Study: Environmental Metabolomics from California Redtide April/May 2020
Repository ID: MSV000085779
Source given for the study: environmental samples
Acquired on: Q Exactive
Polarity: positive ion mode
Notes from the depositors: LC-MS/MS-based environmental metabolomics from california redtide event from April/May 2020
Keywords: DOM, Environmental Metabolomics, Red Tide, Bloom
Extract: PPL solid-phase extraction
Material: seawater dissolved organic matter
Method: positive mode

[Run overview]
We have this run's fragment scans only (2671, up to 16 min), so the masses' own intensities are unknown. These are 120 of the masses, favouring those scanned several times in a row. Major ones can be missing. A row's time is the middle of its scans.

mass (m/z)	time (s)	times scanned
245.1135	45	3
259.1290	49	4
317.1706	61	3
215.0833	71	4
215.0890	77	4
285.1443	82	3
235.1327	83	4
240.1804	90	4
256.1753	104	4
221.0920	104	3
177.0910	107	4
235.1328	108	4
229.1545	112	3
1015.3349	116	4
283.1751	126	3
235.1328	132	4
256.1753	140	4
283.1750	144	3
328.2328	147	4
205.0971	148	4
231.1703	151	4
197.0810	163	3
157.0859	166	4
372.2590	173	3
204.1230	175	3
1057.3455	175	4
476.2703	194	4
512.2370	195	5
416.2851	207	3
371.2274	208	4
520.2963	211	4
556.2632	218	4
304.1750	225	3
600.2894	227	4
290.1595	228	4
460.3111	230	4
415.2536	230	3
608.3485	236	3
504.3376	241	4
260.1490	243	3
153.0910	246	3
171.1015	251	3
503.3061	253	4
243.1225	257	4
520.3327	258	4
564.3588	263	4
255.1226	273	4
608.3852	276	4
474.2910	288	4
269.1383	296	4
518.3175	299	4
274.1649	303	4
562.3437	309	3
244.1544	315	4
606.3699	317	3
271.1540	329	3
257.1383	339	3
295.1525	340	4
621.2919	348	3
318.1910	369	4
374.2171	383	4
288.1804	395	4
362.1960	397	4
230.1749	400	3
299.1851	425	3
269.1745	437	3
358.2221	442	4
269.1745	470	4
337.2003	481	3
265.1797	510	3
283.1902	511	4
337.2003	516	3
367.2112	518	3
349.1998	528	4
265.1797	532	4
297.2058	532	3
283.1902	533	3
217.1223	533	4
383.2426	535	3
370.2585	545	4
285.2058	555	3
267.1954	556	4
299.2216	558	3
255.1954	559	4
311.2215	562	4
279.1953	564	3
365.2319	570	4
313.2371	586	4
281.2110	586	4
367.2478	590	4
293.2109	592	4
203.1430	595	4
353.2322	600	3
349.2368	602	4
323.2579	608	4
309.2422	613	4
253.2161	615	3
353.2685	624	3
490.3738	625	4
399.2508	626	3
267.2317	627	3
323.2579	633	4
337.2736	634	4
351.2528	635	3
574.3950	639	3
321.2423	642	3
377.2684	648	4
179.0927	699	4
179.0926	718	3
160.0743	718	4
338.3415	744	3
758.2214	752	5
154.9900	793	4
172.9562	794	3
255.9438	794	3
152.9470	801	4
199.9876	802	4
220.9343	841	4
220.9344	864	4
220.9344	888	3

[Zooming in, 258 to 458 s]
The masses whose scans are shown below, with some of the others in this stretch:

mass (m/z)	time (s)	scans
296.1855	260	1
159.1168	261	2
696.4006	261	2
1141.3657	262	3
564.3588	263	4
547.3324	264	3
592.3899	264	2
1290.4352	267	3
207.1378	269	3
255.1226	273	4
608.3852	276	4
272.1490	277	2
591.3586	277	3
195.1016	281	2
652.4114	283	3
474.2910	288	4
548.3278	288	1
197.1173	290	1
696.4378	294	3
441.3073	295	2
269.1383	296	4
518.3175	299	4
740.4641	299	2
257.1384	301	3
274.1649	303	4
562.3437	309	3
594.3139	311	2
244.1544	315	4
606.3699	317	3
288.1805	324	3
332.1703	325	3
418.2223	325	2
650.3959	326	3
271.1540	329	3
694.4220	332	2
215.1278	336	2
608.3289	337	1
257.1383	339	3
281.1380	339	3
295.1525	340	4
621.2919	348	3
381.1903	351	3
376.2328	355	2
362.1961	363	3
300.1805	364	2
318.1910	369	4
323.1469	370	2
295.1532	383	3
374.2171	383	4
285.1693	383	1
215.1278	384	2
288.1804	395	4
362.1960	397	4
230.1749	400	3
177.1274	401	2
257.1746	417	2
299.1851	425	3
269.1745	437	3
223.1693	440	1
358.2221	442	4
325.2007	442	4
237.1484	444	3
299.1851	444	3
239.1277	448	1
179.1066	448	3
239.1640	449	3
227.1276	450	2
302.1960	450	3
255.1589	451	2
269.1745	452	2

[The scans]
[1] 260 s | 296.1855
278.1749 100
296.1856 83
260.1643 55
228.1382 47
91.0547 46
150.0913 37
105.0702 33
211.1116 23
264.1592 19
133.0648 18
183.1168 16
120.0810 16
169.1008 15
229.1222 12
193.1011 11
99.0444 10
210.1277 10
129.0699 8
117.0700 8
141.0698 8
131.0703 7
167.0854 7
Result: Ion C16H26NO4+, likely [M+H]+ of C16H25NO4; structure open. Confidence 0.98.
Peak formulas, by exact mass: 91.0547 = C7H7+; 99.0444 = C5H7O2+; 105.0702 = C8H9+; 117.0700 = C9H9+; 120.0810 = C8H10N+; 129.0699 = C10H9+; 131.0703 = C6H11O3+; 133.0648 = C9H9O+; 141.0698 = C11H9+; 150.0913 = C9H12NO+; 167.0854 = C13H11+; 169.1008 = C13H13+; 183.1168 = C14H15+; 193.1011 = C15H13+; 210.1277 = C15H16N+; 211.1116 = C15H15O+; 228.1382 = C15H18NO+; 229.1222 = C15H17O2+; 260.1643 = C16H22NO2+ (loss of 2 H2O); 296.1856 = C16H26NO4+ (precursor)

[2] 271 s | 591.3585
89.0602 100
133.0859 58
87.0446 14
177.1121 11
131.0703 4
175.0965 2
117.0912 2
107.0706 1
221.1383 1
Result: Putatively HO-PEG13-OH (C26H54O14, [M+H]+): OCCOCCOCCOCCOCCOCCOCCOCCOCCOCCOCCOCCOCCO.
Peak formulas, by exact mass: 87.0446 = C4H7O2+; 89.0602 = C4H9O2+ from *CCOCCO; 117.0912 = C6H13O2+; 131.0703 = C6H11O3+; 175.0965 = C8H15O4+; 177.1121 = C8H17O4+ from *CCOCCOCCOCCO; 221.1383 = C10H21O5+ from *CCOCCOCCOCCOCCO

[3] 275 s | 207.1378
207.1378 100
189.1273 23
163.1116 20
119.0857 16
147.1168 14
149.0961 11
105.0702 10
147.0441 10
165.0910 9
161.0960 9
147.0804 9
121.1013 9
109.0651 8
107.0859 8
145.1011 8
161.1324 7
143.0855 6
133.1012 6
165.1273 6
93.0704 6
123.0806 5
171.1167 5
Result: Ion C13H19O2+, likely [M+H]+ of C13H18O2; structure open. Confidence 0.76.
Peak formulas, by exact mass: 93.0704 = C7H9+; 105.0702 = C8H9+; 107.0859 = C8H11+; 109.0651 = C7H9O+ (loss of C6H10O); 119.0857 = C9H11+ (loss of C4H8O2); 143.0855 = C11H11+; 145.1011 = C11H13+ (loss of C2H6O2); 147.0804 = C10H11O+ (loss of C3H8O); 161.0960 = C11H13O+ (loss of C2H6O); 161.1324 = C12H17+ (loss of CH2O2); 163.1116 = C11H15O+ (loss of C2H4O); 165.0910 = C10H13O2+ (loss of C3H6); 165.1273 = C11H17O+ (loss of C2H2O); 171.1167 = C13H15+ (loss of 2 H2O); 189.1273 = C13H17O+ (loss of H2O); 207.1378 = C13H19O2+ (precursor)

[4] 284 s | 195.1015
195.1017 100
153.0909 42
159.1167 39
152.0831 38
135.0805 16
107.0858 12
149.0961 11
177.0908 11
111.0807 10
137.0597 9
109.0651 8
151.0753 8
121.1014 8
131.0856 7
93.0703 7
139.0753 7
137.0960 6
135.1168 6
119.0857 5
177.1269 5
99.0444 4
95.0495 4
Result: Ion C11H15O3+, likely [M+H]+ of C11H14O3; structure open. Confidence 0.95.
Peak formulas, by exact mass: 93.0703 = C7H9+; 95.0495 = C6H7O+; 99.0444 = C5H7O2+ (loss of C6H8O); 107.0858 = C8H11+ (loss of C3H4O3); 109.0651 = C7H9O+ (loss of C4H6O2); 111.0807 = C7H11O+ (loss of C4H4O2); 119.0857 = C9H11+ (loss of C2H4O3); 131.0856 = C10H11+ (loss of CH2O2 + H2O); 137.0597 = C8H9O2+ (loss of C3H6O); 139.0753 = C8H11O2+ (loss of C3H4O); 151.0753 = C9H11O2+ (loss of C2H4O); 152.0831 = C9H12O2+•; 153.0909 = C9H13O2+ (loss of C2H2O); 177.0908 = C11H13O2+ (loss of H2O); 195.1017 = C11H15O3+ (precursor)

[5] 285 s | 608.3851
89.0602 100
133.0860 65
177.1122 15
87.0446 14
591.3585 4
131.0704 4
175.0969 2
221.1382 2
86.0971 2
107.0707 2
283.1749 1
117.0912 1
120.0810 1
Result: This mass peaks at the same time as that of scan 2, and the two masses fit one molecule, C26H54O14, as [M+H]+ there and [M+NH4]+ here. Formula C26H54O14, ion [M+NH4]+. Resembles HO-PEG13-OH (OCCOCCOCCOCCOCCOCCOCCOCCOCCOCCOCCOCCOCCO) but not peak for peak; possibly an isomer.
Peak formulas, by exact mass: 87.0446 = C4H7O2+; 89.0602 = C4H9O2+; 117.0912 = C6H13O2+; 177.1122 = C8H17O4+; 221.1382 = C10H21O5+

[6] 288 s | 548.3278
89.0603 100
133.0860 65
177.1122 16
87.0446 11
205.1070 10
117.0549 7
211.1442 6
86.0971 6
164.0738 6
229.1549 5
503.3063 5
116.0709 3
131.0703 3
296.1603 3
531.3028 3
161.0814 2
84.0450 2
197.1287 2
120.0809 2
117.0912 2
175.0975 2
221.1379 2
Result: Ion C23H50NO13+, likely [M+NH4]+ of C23H46O13; structure open. Confidence 0.97. Likely class: Carboxylic acids and derivatives.
Structure candidates for C23H46O13 [M+NH4]+, most likely first: O=C(O)CCOCCOCCOCCOCCOCCOCCOCCOCCOCCOCCO 20%; COC(=O)COCCOCCOCCOCCOCCOCCOCCOCCOCCOCCO 12%; O=COCCOCCOCCOCCOCCOCCOCCOCCOCCOCCOCCO (in silico) 11%; not listed 57%
Peak formulas, by exact mass: 87.0446 = C4H7O2+; 89.0603 = C4H9O2+; 117.0549 = C5H9O3+; 177.1122 = C8H17O4+; 205.1070 = C9H17O5+; 503.3063 = C22H47O12+ (loss of CH3NO)

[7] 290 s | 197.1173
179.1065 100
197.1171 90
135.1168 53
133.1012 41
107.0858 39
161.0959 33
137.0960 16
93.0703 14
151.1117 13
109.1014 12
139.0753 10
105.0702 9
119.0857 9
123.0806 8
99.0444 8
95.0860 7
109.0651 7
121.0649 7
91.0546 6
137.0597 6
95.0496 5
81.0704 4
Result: Putatively Loliolide (C11H16O3, [M+H]+): CC1(C)CC(O)CC2(C)OC(=O)C=C12 Regioisomers cannot be ruled out by MS2.
Peak formulas, by exact mass: 81.0704 = C6H9+; 91.0546 = C7H7+; 93.0703 = C7H9+; 95.0496 = C6H7O+; 95.0860 = C7H11+; 99.0444 = C5H7O2+ (loss of C6H10O); 105.0702 = C8H9+ (loss of C3H8O3); 107.0858 = C8H11+ (loss of C3H6O3); 109.0651 = C7H9O+ (loss of C4H8O2); 109.1014 = C8H13+ (loss of C3H4O3); 119.0857 = C9H11+ (loss of C2H6O3); 121.0649 = C8H9O+ (loss of C3H8O2); 137.0597 = C8H9O2+ (loss of C3H8O); 151.1117 = C10H15O+ (loss of CH2O2); 161.0959 = C11H13O+ (loss of 2 H2O); 179.1065 = C11H15O2+ (loss of H2O); 197.1171 = C11H17O3+ (precursor)

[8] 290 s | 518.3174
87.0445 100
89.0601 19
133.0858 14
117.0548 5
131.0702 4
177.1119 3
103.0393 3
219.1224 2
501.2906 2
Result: Ion C22H48NO12+, likely [M+NH4]+ of C22H44O12; structure open. Confidence 1.00. Likely class: Carboxylic acids and derivatives.
Structure candidates for C22H44O12 [M+NH4]+, most likely first: CC(=O)OCCOCCOCCOCCOCCOCCOCCOCCOCCOCCO (in silico) 21%; COC(=O)CCOCCOCCOCCOCCOCCOCCOCCOCCOCCO 3%; not listed 76%
Peak formulas, by exact mass: 87.0445 = C4H7O2+; 89.0601 = C4H9O2+; 117.0548 = C5H9O3+

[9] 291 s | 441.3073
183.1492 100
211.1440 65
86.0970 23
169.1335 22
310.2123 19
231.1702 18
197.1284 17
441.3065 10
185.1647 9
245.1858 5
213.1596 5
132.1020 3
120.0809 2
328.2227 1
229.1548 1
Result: Ion C22H41N4O5+, likely [M+H]+ of C22H40N4O5; structure open. Confidence 0.97.
Peak formulas, by exact mass: 86.0970 = C5H12N+; 169.1335 = C9H17N2O+; 183.1492 = C10H19N2O+; 185.1647 = C10H21N2O+; 197.1284 = C10H17N2O2+; 211.1440 = C11H19N2O2+; 213.1596 = C11H21N2O2+; 231.1702 = C11H23N2O3+; 245.1858 = C12H25N2O3+; 441.3065 = C22H41N4O5+ (precursor)

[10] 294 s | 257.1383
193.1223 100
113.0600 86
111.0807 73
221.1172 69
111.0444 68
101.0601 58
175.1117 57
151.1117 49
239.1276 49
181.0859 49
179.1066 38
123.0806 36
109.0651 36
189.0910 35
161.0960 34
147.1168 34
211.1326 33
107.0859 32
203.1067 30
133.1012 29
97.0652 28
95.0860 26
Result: Ion formula C13H21O5+; adduct and structure open. Confidence 0.99.
Peak formulas, by exact mass: 95.0860 = C7H11+; 97.0652 = C6H9O+; 101.0601 = C5H9O2+; 107.0859 = C8H11+; 109.0651 = C7H9O+; 111.0444 = C6H7O2+; 111.0807 = C7H11O+; 113.0600 = C6H9O2+; 151.1117 = C10H15O+; 161.0960 = C11H13O+; 175.1117 = C12H15O+; 179.1066 = C11H15O2+ (loss of C2H6O3); 181.0859 = C10H13O3+ (loss of C3H8O2); 189.0910 = C12H13O2+; 193.1223 = C12H17O2+ (loss of CH2O2 + H2O); 203.1067 = C13H15O2+ (loss of 3 H2O); 211.1326 = C12H19O3+ (loss of CH2O2); 221.1172 = C13H17O3+ (loss of 2 H2O); 239.1276 = C13H19O4+ (loss of H2O)

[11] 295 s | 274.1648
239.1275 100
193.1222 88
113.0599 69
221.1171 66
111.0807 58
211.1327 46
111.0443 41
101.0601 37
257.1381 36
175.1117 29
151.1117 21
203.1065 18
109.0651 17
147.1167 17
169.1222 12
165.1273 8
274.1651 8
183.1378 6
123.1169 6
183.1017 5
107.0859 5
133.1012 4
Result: Ion C13H24NO5+, likely [M+NH4]+ of C13H20O5; structure open. Confidence 0.99.
Structure candidates for C13H20O5 [M+NH4]+, most likely first: CC1CC(C)(C2OC(=O)C(C)C(O)C2C)OC1=O 37%; CC(=O)C1(C)CC2(O)CC(C)(C(C)=O)OC2(C)O1 8%; not listed 55%
Peak formulas, by exact mass: 101.0601 = C5H9O2+; 107.0859 = C8H11+; 109.0651 = C7H9O+; 111.0443 = C6H7O2+; 111.0807 = C7H11O+; 113.0599 = C6H9O2+; 151.1117 = C10H15O+; 165.1273 = C11H17O+; 169.1222 = C10H17O2+; 175.1117 = C12H15O+; 183.1017 = C10H15O3+ (loss of C3H9NO2); 183.1378 = C11H19O2+ (loss of C2H5NO3); 193.1222 = C12H17O2+; 203.1065 = C13H15O2+; 211.1327 = C12H19O3+ (loss of CH5NO2); 221.1171 = C13H17O3+ (loss of 2 H2O + NH3); 239.1275 = C13H19O4+ (loss of H2O + NH3); 274.1651 = C13H24NO5+ (precursor)

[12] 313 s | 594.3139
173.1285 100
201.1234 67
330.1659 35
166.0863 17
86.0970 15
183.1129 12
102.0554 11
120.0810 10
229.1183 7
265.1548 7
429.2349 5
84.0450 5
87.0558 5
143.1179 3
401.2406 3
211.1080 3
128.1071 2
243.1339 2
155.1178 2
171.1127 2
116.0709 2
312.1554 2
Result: Ion C28H44N5O9+, likely [M+H]+ of C28H43N5O9; structure open. Confidence 1.00. Likely class: Carboxylic acids and derivatives.
Structure candidates for C28H43N5O9 [M+H]+, most likely first: CC(C)CC(NC(=O)C(N)CO)C(=O)NC(CCC(=O)O)C(=O)NC(C(=O)NC(Cc1ccccc1)C(=O)O)C(C)C (in silico) 16%; not listed 84%
Peak formulas, by exact mass: 84.0450 = C4H6NO+; 86.0970 = C5H12N+; 87.0558 = C3H7N2O+; 102.0554 = C4H8NO2+; 120.0810 = C8H10N+; 166.0863 = C9H12NO2+; 173.1285 = C8H17N2O2+; 183.1129 = C9H15N2O2+; 201.1234 = C9H17N2O3+; 229.1183 = C10H17N2O4+; 265.1548 = C14H21N2O3+; 429.2349 = C19H33N4O7+

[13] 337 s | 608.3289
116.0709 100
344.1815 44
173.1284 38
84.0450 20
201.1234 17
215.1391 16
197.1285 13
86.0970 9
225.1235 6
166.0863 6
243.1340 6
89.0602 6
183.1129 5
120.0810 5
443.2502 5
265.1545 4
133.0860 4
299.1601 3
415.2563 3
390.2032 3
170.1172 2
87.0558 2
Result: Best ion formula, uncertain: C29H46N5O9+. Confidence 0.68.
Peak formulas, by exact mass: 84.0450 = C4H6NO+; 86.0970 = C5H12N+; 89.0602 = C4H9O2+; 116.0709 = C5H10NO2+; 120.0810 = C8H10N+; 166.0863 = C9H12NO2+; 173.1284 = C8H17N2O2+; 183.1129 = C9H15N2O2+; 197.1285 = C10H17N2O2+; 201.1234 = C9H17N2O3+; 215.1391 = C10H19N2O3+; 225.1235 = C11H17N2O3+; 243.1340 = C11H19N2O4+; 443.2502 = C20H35N4O7+

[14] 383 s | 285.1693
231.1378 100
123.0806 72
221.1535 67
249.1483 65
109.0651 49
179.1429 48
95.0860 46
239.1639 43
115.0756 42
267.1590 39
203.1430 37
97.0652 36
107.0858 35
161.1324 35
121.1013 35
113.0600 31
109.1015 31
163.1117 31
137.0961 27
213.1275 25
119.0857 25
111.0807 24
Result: Ion C15H25O5+, likely [M+H]+ of C15H24O5; structure open. Confidence 0.78.
Structure candidates for C15H24O5 [M+H]+, most likely first: Dihydroartemisinin, CC1CCC2C(C)C(O)OC3OC4(C)CCC1C32OO4 28%; CC1CCC2C(C)C(O)OC3OCC4(C)CC1C32OO4 14%; CC(C=O)C1CCC(C)C2CCC3(C)OOC12C(O)O3 9%; CC1CCC2C(C)(O)COC3OC4(C)CCC1C32OO4 4%; CC1C2CCCC3CCC4(C)OOC32C(O4)OC1(C)O 4%; not listed 41%
Peak formulas, by exact mass: 95.0860 = C7H11+; 97.0652 = C6H9O+; 107.0858 = C8H11+; 109.0651 = C7H9O+; 109.1015 = C8H13+; 111.0807 = C7H11O+; 113.0600 = C6H9O2+; 115.0756 = C6H11O2+; 119.0857 = C9H11+; 161.1324 = C12H17+; 163.1117 = C11H15O+; 179.1429 = C12H19O+; 203.1430 = C14H19O+; 213.1275 = C15H17O+; 221.1535 = C14H21O2+ (loss of CH2O2 + H2O); 231.1378 = C15H19O2+ (loss of 3 H2O); 239.1639 = C14H23O3+ (loss of CH2O2); 249.1483 = C15H21O3+ (loss of 2 H2O); 267.1590 = C15H23O4+ (loss of H2O)

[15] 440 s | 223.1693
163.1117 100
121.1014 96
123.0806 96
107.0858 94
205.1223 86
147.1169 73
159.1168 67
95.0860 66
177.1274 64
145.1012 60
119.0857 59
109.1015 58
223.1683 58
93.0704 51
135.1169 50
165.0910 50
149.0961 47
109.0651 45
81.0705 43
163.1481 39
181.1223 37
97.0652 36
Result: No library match. No confident formula. Losses from the precursor: C3H6 to 181.1223, C2H6O to 177.1274, C2H4O2 to 163.1481. Fragments with one fitting formula: 119.0857 C9H11+, 109.1015 C8H13+, 109.0651 C7H9O+, 107.0858 C8H11+, 97.0652 C6H9O+, 95.0860 C7H11+, 93.0704 C7H9+, 81.0705 C6H9+.

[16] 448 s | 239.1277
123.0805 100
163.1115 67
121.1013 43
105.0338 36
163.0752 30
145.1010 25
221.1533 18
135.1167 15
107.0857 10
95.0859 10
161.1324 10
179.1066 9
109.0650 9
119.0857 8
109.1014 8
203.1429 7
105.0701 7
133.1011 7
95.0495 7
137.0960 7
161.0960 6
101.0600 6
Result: Ion C13H19O4+, likely [M+H]+ of C13H18O4; structure open. Confidence 0.79.
Peak formulas, by exact mass: 95.0495 = C6H7O+; 95.0859 = C7H11+; 101.0600 = C5H9O2+; 105.0338 = C7H5O+; 105.0701 = C8H9+; 107.0857 = C8H11+; 109.0650 = C7H9O+; 109.1014 = C8H13+; 119.0857 = C9H11+; 145.1010 = C11H13+ (loss of C2H6O4); 161.0960 = C11H13O+ (loss of C2H6O3); 161.1324 = C12H17+ (loss of CH2O4); 163.0752 = C10H11O2+ (loss of C3H8O2); 163.1115 = C11H15O+ (loss of C2H4O3); 179.1066 = C11H15O2+ (loss of C2H4O2)

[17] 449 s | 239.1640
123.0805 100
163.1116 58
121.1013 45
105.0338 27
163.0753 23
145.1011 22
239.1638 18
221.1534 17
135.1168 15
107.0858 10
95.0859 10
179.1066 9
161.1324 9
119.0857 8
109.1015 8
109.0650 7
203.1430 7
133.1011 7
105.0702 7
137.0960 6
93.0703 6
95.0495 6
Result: Ion C14H23O3+, likely [M+H]+ of C14H22O3; structure open. Confidence 0.91.
Peak formulas, by exact mass: 93.0703 = C7H9+; 95.0495 = C6H7O+; 95.0859 = C7H11+; 105.0338 = C7H5O+; 105.0702 = C8H9+; 107.0858 = C8H11+; 109.0650 = C7H9O+; 109.1015 = C8H13+; 119.0857 = C9H11+; 145.1011 = C11H13+; 161.1324 = C12H17+ (loss of C2H6O3); 163.1116 = C11H15O+ (loss of C3H8O2); 179.1066 = C11H15O2+ (loss of C3H8O); 203.1430 = C14H19O+ (loss of 2 H2O); 221.1534 = C14H21O2+ (loss of H2O); 239.1638 = C14H23O3+ (precursor)

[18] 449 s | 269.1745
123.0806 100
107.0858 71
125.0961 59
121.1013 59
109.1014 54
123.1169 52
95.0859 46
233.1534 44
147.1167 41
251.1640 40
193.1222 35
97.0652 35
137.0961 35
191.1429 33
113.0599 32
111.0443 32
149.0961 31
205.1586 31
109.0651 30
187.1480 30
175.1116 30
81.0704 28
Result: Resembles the [M+H-H2O]+ spectrum of Dihydroartemisinin (CC1CCC2C(C)C(O)OC3OC4(C)CCC1C32OO4, m/z 267.1591); the precursor differs by +H2. 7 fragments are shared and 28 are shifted. Ion formula C15H25O4+. The formula is firmer than the structure.
Peak formulas, by exact mass: 81.0704 = C6H9+; 95.0859 = C7H11+; 97.0652 = C6H9O+; 107.0858 = C8H11+; 109.0651 = C7H9O+; 109.1014 = C8H13+; 125.0961 = C8H13O+; 175.1116 = C12H15O+; 187.1480 = C14H19+; 191.1429 = C13H19O+ (loss of C2H6O3); 193.1222 = C12H17O2+ (loss of C3H8O2); 205.1586 = C14H21O+ (loss of CH2O2 + H2O); 233.1534 = C15H21O2+ (loss of 2 H2O); 251.1640 = C15H23O3+ (loss of H2O)

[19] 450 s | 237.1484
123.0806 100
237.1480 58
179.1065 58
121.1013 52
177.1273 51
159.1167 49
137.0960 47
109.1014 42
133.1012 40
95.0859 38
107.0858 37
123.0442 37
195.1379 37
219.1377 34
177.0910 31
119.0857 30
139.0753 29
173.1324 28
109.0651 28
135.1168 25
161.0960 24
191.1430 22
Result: Ion formula C14H21O3+; adduct and structure open. Confidence 1.00.
Structure candidates for C14H20O3 [M+H]+, most likely first: CC(=O)C=C(C)C12OOC(C=C1C)CC2(C)C 17%; CC(=O)C=C(C)C12OC1(C)C1OC1CC2(C)C 5%; not listed 78%
Peak formulas, by exact mass: 95.0859 = C7H11+; 107.0858 = C8H11+; 109.0651 = C7H9O+; 109.1014 = C8H13+; 119.0857 = C9H11+; 123.0442 = C7H7O2+; 139.0753 = C8H11O2+ (loss of C6H10O); 159.1167 = C12H15+ (loss of C2H6O3); 161.0960 = C11H13O+ (loss of C3H8O2); 173.1324 = C13H17+ (loss of CH2O2 + H2O); 177.0910 = C11H13O2+ (loss of C3H8O); 177.1273 = C12H17O+ (loss of C2H4O2); 179.1065 = C11H15O2+ (loss of C3H6O); 191.1430 = C13H19O+ (loss of CH2O2); 195.1379 = C12H19O2+ (loss of C2H2O); 219.1377 = C14H19O2+ (loss of H2O); 237.1480 = C14H21O3+ (precursor)

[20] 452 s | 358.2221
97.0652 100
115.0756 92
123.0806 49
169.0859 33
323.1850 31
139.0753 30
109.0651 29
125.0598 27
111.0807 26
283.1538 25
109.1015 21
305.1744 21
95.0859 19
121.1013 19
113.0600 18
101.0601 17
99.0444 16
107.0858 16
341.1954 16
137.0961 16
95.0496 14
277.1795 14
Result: Ion formula C18H32NO6+; adduct and structure open. Confidence 1.00.
Peak formulas, by exact mass: 95.0496 = C6H7O+; 95.0859 = C7H11+; 97.0652 = C6H9O+; 99.0444 = C5H7O2+; 101.0601 = C5H9O2+; 107.0858 = C8H11+; 109.0651 = C7H9O+; 109.1015 = C8H13+; 111.0807 = C7H11O+; 113.0600 = C6H9O2+; 115.0756 = C6H11O2+; 125.0598 = C7H9O2+; 139.0753 = C8H11O2+; 169.0859 = C9H13O3+

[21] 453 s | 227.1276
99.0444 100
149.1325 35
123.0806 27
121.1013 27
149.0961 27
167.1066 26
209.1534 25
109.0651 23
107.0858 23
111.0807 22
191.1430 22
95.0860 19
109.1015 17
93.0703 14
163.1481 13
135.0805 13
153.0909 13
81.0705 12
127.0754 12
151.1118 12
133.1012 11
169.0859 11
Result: Ion formula C12H19O4+; adduct and structure open. Confidence 0.99.
Peak formulas, by exact mass: 81.0705 = C6H9+; 93.0703 = C7H9+; 95.0860 = C7H11+; 99.0444 = C5H7O2+; 107.0858 = C8H11+; 109.0651 = C7H9O+; 109.1015 = C8H13+; 111.0807 = C7H11O+; 127.0754 = C7H11O2+; 149.1325 = C11H17+ (loss of CH2O4); 151.1118 = C10H15O+ (loss of C2H4O3); 153.0909 = C9H13O2+ (loss of C3H6O2); 167.1066 = C10H15O2+ (loss of C2H4O2); 169.0859 = C9H13O3+ (loss of C3H6O)

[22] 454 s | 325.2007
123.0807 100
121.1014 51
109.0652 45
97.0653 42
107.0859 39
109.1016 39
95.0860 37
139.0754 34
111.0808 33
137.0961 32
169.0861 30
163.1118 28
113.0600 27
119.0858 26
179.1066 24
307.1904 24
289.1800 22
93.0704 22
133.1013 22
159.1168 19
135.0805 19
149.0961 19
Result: Ion formula C18H29O5+; adduct and structure open. Confidence 0.99.
Peak formulas, by exact mass: 93.0704 = C7H9+; 95.0860 = C7H11+; 97.0653 = C6H9O+; 107.0859 = C8H11+; 109.0652 = C7H9O+; 109.1016 = C8H13+; 111.0808 = C7H11O+; 113.0600 = C6H9O2+; 119.0858 = C9H11+; 139.0754 = C8H11O2+; 159.1168 = C12H15+; 163.1118 = C11H15O+; 169.0861 = C9H13O3+; 179.1066 = C11H15O2+; 289.1800 = C18H25O3+ (loss of 2 H2O); 307.1904 = C18H27O4+ (loss of H2O)

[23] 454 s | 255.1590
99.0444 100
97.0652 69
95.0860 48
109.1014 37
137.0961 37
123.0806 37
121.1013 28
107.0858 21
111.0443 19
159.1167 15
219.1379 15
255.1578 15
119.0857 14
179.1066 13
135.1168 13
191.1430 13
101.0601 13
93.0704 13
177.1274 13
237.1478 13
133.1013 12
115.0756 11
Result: Ion formula C14H23O4+; adduct and structure open. Confidence 0.99.
Peak formulas, by exact mass: 93.0704 = C7H9+; 95.0860 = C7H11+; 97.0652 = C6H9O+; 99.0444 = C5H7O2+; 101.0601 = C5H9O2+; 107.0858 = C8H11+; 109.1014 = C8H13+; 111.0443 = C6H7O2+; 115.0756 = C6H11O2+; 119.0857 = C9H11+; 159.1167 = C12H15+; 177.1274 = C12H17O+ (loss of C2H6O3); 179.1066 = C11H15O2+ (loss of C3H8O2); 191.1430 = C13H19O+ (loss of CH2O2 + H2O); 219.1379 = C14H19O2+ (loss of 2 H2O); 255.1578 = C14H23O4+ (precursor)

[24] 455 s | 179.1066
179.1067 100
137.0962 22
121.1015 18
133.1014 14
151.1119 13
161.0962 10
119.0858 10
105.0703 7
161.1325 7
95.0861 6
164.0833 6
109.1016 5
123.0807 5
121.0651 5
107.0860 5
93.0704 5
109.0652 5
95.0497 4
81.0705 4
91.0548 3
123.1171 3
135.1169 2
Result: Ion formula C11H15O2+; adduct and structure open. Confidence 1.00. Likely class: Organooxygen compounds.
Peak formulas, by exact mass: 81.0705 = C6H9+ (loss of C5H6O2); 91.0548 = C7H7+ (loss of C4H8O2); 93.0704 = C7H9+ (loss of C4H6O2); 95.0497 = C6H7O+ (loss of C5H8O); 95.0861 = C7H11+ (loss of C4H4O2); 105.0703 = C8H9+ (loss of C3H6O2); 107.0860 = C8H11+ (loss of C3H4O2); 109.0652 = C7H9O+ (loss of C4H6O); 109.1016 = C8H13+ (loss of C3H2O2); 119.0858 = C9H11+ (loss of C2H4O2); 121.0651 = C8H9O+ (loss of C3H6O); 151.1119 = C10H15O+ (loss of CO); 161.0962 = C11H13O+ (loss of H2O); 164.0833 = C10H12O2+•; 179.1067 = C11H15O2+ (precursor)

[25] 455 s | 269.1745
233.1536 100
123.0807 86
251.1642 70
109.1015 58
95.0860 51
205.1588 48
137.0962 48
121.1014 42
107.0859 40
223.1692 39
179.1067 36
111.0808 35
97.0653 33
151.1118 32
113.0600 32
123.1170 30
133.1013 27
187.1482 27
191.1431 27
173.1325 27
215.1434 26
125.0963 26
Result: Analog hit: Dihydroartemisinin | CC1CCC2C(C)C(O)OC3OC4(C)CCC1C32OO4 | [M+H-H2O]+ | delta +2.0157 | +H2. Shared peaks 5, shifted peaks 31. Ion formula C15H25O4+. Treat the relationship as a lead only.
Peak formulas, by exact mass: 95.0860 = C7H11+; 97.0653 = C6H9O+; 107.0859 = C8H11+; 109.1015 = C8H13+; 111.0808 = C7H11O+; 125.0963 = C8H13O+; 151.1118 = C10H15O+; 173.1325 = C13H17+; 187.1482 = C14H19+; 191.1431 = C13H19O+ (loss of C2H6O3); 205.1588 = C14H21O+ (loss of CH2O2 + H2O); 215.1434 = C15H19O+ (loss of 3 H2O); 223.1692 = C14H23O2+ (loss of CH2O2); 233.1536 = C15H21O2+ (loss of 2 H2O); 251.1642 = C15H23O3+ (loss of H2O)

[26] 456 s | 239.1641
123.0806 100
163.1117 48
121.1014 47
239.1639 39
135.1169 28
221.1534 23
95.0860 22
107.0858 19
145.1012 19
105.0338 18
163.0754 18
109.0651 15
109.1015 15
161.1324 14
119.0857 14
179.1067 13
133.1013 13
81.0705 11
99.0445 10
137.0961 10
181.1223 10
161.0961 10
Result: Ion formula C14H23O3+; adduct and structure open. Confidence 0.99.
Peak formulas, by exact mass: 81.0705 = C6H9+; 95.0860 = C7H11+; 99.0445 = C5H7O2+; 105.0338 = C7H5O+; 107.0858 = C8H11+; 109.0651 = C7H9O+; 109.1015 = C8H13+; 119.0857 = C9H11+; 145.1012 = C11H13+; 161.0961 = C11H13O+; 161.1324 = C12H17+ (loss of C2H6O3); 163.1117 = C11H15O+ (loss of C3H8O2); 179.1067 = C11H15O2+ (loss of C3H8O); 181.1223 = C11H17O2+ (loss of C3H6O); 221.1534 = C14H21O2+ (loss of H2O); 239.1639 = C14H23O3+ (precursor)

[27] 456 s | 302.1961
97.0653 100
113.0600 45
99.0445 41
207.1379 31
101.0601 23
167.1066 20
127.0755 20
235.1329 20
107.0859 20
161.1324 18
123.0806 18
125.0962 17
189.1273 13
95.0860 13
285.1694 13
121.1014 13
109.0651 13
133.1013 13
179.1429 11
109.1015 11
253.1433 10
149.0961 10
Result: Ion formula C15H28NO5+; adduct and structure open. Confidence 1.00.
Peak formulas, by exact mass: 95.0860 = C7H11+; 97.0653 = C6H9O+; 99.0445 = C5H7O2+; 101.0601 = C5H9O2+; 107.0859 = C8H11+; 109.0651 = C7H9O+; 109.1015 = C8H13+; 113.0600 = C6H9O2+; 125.0962 = C8H13O+; 127.0755 = C7H11O2+; 161.1324 = C12H17+; 167.1066 = C10H15O2+; 179.1429 = C12H19O+; 189.1273 = C13H17O+; 207.1379 = C13H19O2+; 235.1329 = C14H19O3+; 253.1433 = C14H21O4+

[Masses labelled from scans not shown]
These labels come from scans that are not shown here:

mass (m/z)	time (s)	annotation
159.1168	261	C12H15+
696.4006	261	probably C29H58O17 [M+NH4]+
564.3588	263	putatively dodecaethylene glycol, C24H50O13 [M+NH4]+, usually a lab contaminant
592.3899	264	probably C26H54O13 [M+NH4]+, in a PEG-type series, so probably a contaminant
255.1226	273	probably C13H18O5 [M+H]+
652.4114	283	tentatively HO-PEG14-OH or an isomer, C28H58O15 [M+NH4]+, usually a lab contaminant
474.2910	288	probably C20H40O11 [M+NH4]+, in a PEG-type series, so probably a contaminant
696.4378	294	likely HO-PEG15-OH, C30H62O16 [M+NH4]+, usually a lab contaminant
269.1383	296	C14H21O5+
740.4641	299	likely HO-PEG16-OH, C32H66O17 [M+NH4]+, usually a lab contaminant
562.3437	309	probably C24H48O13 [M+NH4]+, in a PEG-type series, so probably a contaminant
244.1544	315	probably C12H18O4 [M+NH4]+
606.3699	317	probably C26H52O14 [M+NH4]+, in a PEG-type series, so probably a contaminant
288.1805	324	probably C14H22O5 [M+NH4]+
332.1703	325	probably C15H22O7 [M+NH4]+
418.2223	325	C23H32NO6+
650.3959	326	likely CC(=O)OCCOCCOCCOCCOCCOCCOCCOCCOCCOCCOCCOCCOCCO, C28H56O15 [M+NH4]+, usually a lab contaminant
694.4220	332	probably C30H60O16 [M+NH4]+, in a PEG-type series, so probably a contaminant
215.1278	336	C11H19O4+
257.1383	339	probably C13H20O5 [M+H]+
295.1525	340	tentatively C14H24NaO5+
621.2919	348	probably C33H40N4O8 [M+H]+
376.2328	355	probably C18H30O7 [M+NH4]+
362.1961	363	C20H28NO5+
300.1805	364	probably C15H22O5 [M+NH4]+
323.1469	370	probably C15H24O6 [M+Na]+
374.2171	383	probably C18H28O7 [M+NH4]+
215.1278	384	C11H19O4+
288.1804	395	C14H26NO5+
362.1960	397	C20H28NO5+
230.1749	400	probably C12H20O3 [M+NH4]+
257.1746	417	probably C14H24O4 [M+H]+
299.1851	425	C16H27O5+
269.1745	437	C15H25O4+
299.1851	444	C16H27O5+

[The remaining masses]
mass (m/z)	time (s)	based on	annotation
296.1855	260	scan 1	probably C16H25NO4 [M+H]+
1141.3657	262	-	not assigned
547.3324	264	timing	probably [M+H]+ of the molecule that gives 564.3588 (putatively dodecaethylene glycol), usually a lab contaminant
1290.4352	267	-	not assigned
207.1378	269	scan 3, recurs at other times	probably C13H18O2 [M+H]+ (perhaps background, or a peak's tail)
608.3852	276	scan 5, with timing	probably [M+NH4]+ of the molecule that gives 591.3586 (putatively HO-PEG13-OH), usually a lab contaminant
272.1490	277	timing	probably [M+NH4]+ of the molecule that gives 255.1226 (C13H18O5)
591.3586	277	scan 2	putatively HO-PEG13-OH, C26H54O14 [M+H]+, usually a lab contaminant
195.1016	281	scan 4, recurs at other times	probably C11H14O3 [M+H]+ (perhaps background, or a peak's tail)
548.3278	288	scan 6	probably C23H46O13 [M+NH4]+, in a PEG-type series, so probably a contaminant
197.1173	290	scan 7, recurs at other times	putatively Loliolide, C11H16O3 [M+H]+ (perhaps background, or a peak's tail)
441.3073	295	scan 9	probably C22H40N4O5 [M+H]+
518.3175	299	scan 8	probably C22H44O12 [M+NH4]+, in a PEG-type series, so probably a contaminant
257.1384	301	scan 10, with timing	probably [M+H]+ of the molecule that gives 274.1649 (C13H20O5)
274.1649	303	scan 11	probably C13H20O5 [M+NH4]+
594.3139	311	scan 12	probably C28H43N5O9 [M+H]+
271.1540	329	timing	probably [M+H]+ of the molecule that gives 288.1805 (C14H22O5)
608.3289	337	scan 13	tentatively C29H46N5O9+
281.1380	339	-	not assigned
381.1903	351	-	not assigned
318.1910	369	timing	probably [M+NH4]+ of the molecule that gives 323.1469 (C15H24O6)
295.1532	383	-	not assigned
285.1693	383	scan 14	probably C15H24O5 [M+H]+
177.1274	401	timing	probably [M+H-2H2O]+ of the molecule that gives 230.1749 (C12H20O3)
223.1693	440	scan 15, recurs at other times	not assigned (perhaps background, or a peak's tail)
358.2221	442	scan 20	C18H32NO6+
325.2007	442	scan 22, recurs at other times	C18H29O5+ (perhaps background, or a peak's tail)
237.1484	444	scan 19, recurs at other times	C14H21O3+ (perhaps background, or a peak's tail)
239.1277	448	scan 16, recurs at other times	probably C13H18O4 [M+H]+ (perhaps background, or a peak's tail)
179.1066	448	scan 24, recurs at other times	C11H15O2+ (perhaps background, or a peak's tail)
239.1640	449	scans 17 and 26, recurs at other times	probably C14H22O3 [M+H]+ (perhaps background, or a peak's tail)
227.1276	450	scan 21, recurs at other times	C12H19O4+ (perhaps background, or a peak's tail)
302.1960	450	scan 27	C15H28NO5+
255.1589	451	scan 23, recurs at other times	C14H23O4+ (perhaps background, or a peak's tail)
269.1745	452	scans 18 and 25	C15H25O4+

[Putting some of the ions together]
- At 263 s, 2 masses probably come from one molecule, putatively dodecaethylene glycol (C24H50O13), usually a lab contaminant: 564.3588 [M+NH4]+ and 547.3324 [M+H]+.
- At 273 s, 2 masses probably come from one molecule, C13H18O5: 255.1226 [M+H]+ and 272.1490 [M+NH4]+.
- At 277 s, 2 masses probably come from one molecule, putatively HO-PEG13-OH (C26H54O14), usually a lab contaminant: 591.3586 [M+H]+ and 608.3852 [M+NH4]+.
- At 303 s, 2 masses probably come from one molecule, C13H20O5: 274.1649 [M+NH4]+ and 257.1384 [M+H]+.
- At 324 s, 2 masses probably come from one molecule, C14H22O5: 288.1805 [M+NH4]+ and 271.1540 [M+H]+.
- At 370 s, 2 masses probably come from one molecule, C15H24O6: 323.1469 [M+Na]+ and 318.1910 [M+NH4]+.
- At 400 s, 2 masses probably come from one molecule, C12H20O3: 230.1749 [M+NH4]+ and 177.1274 [M+H-2H2O]+.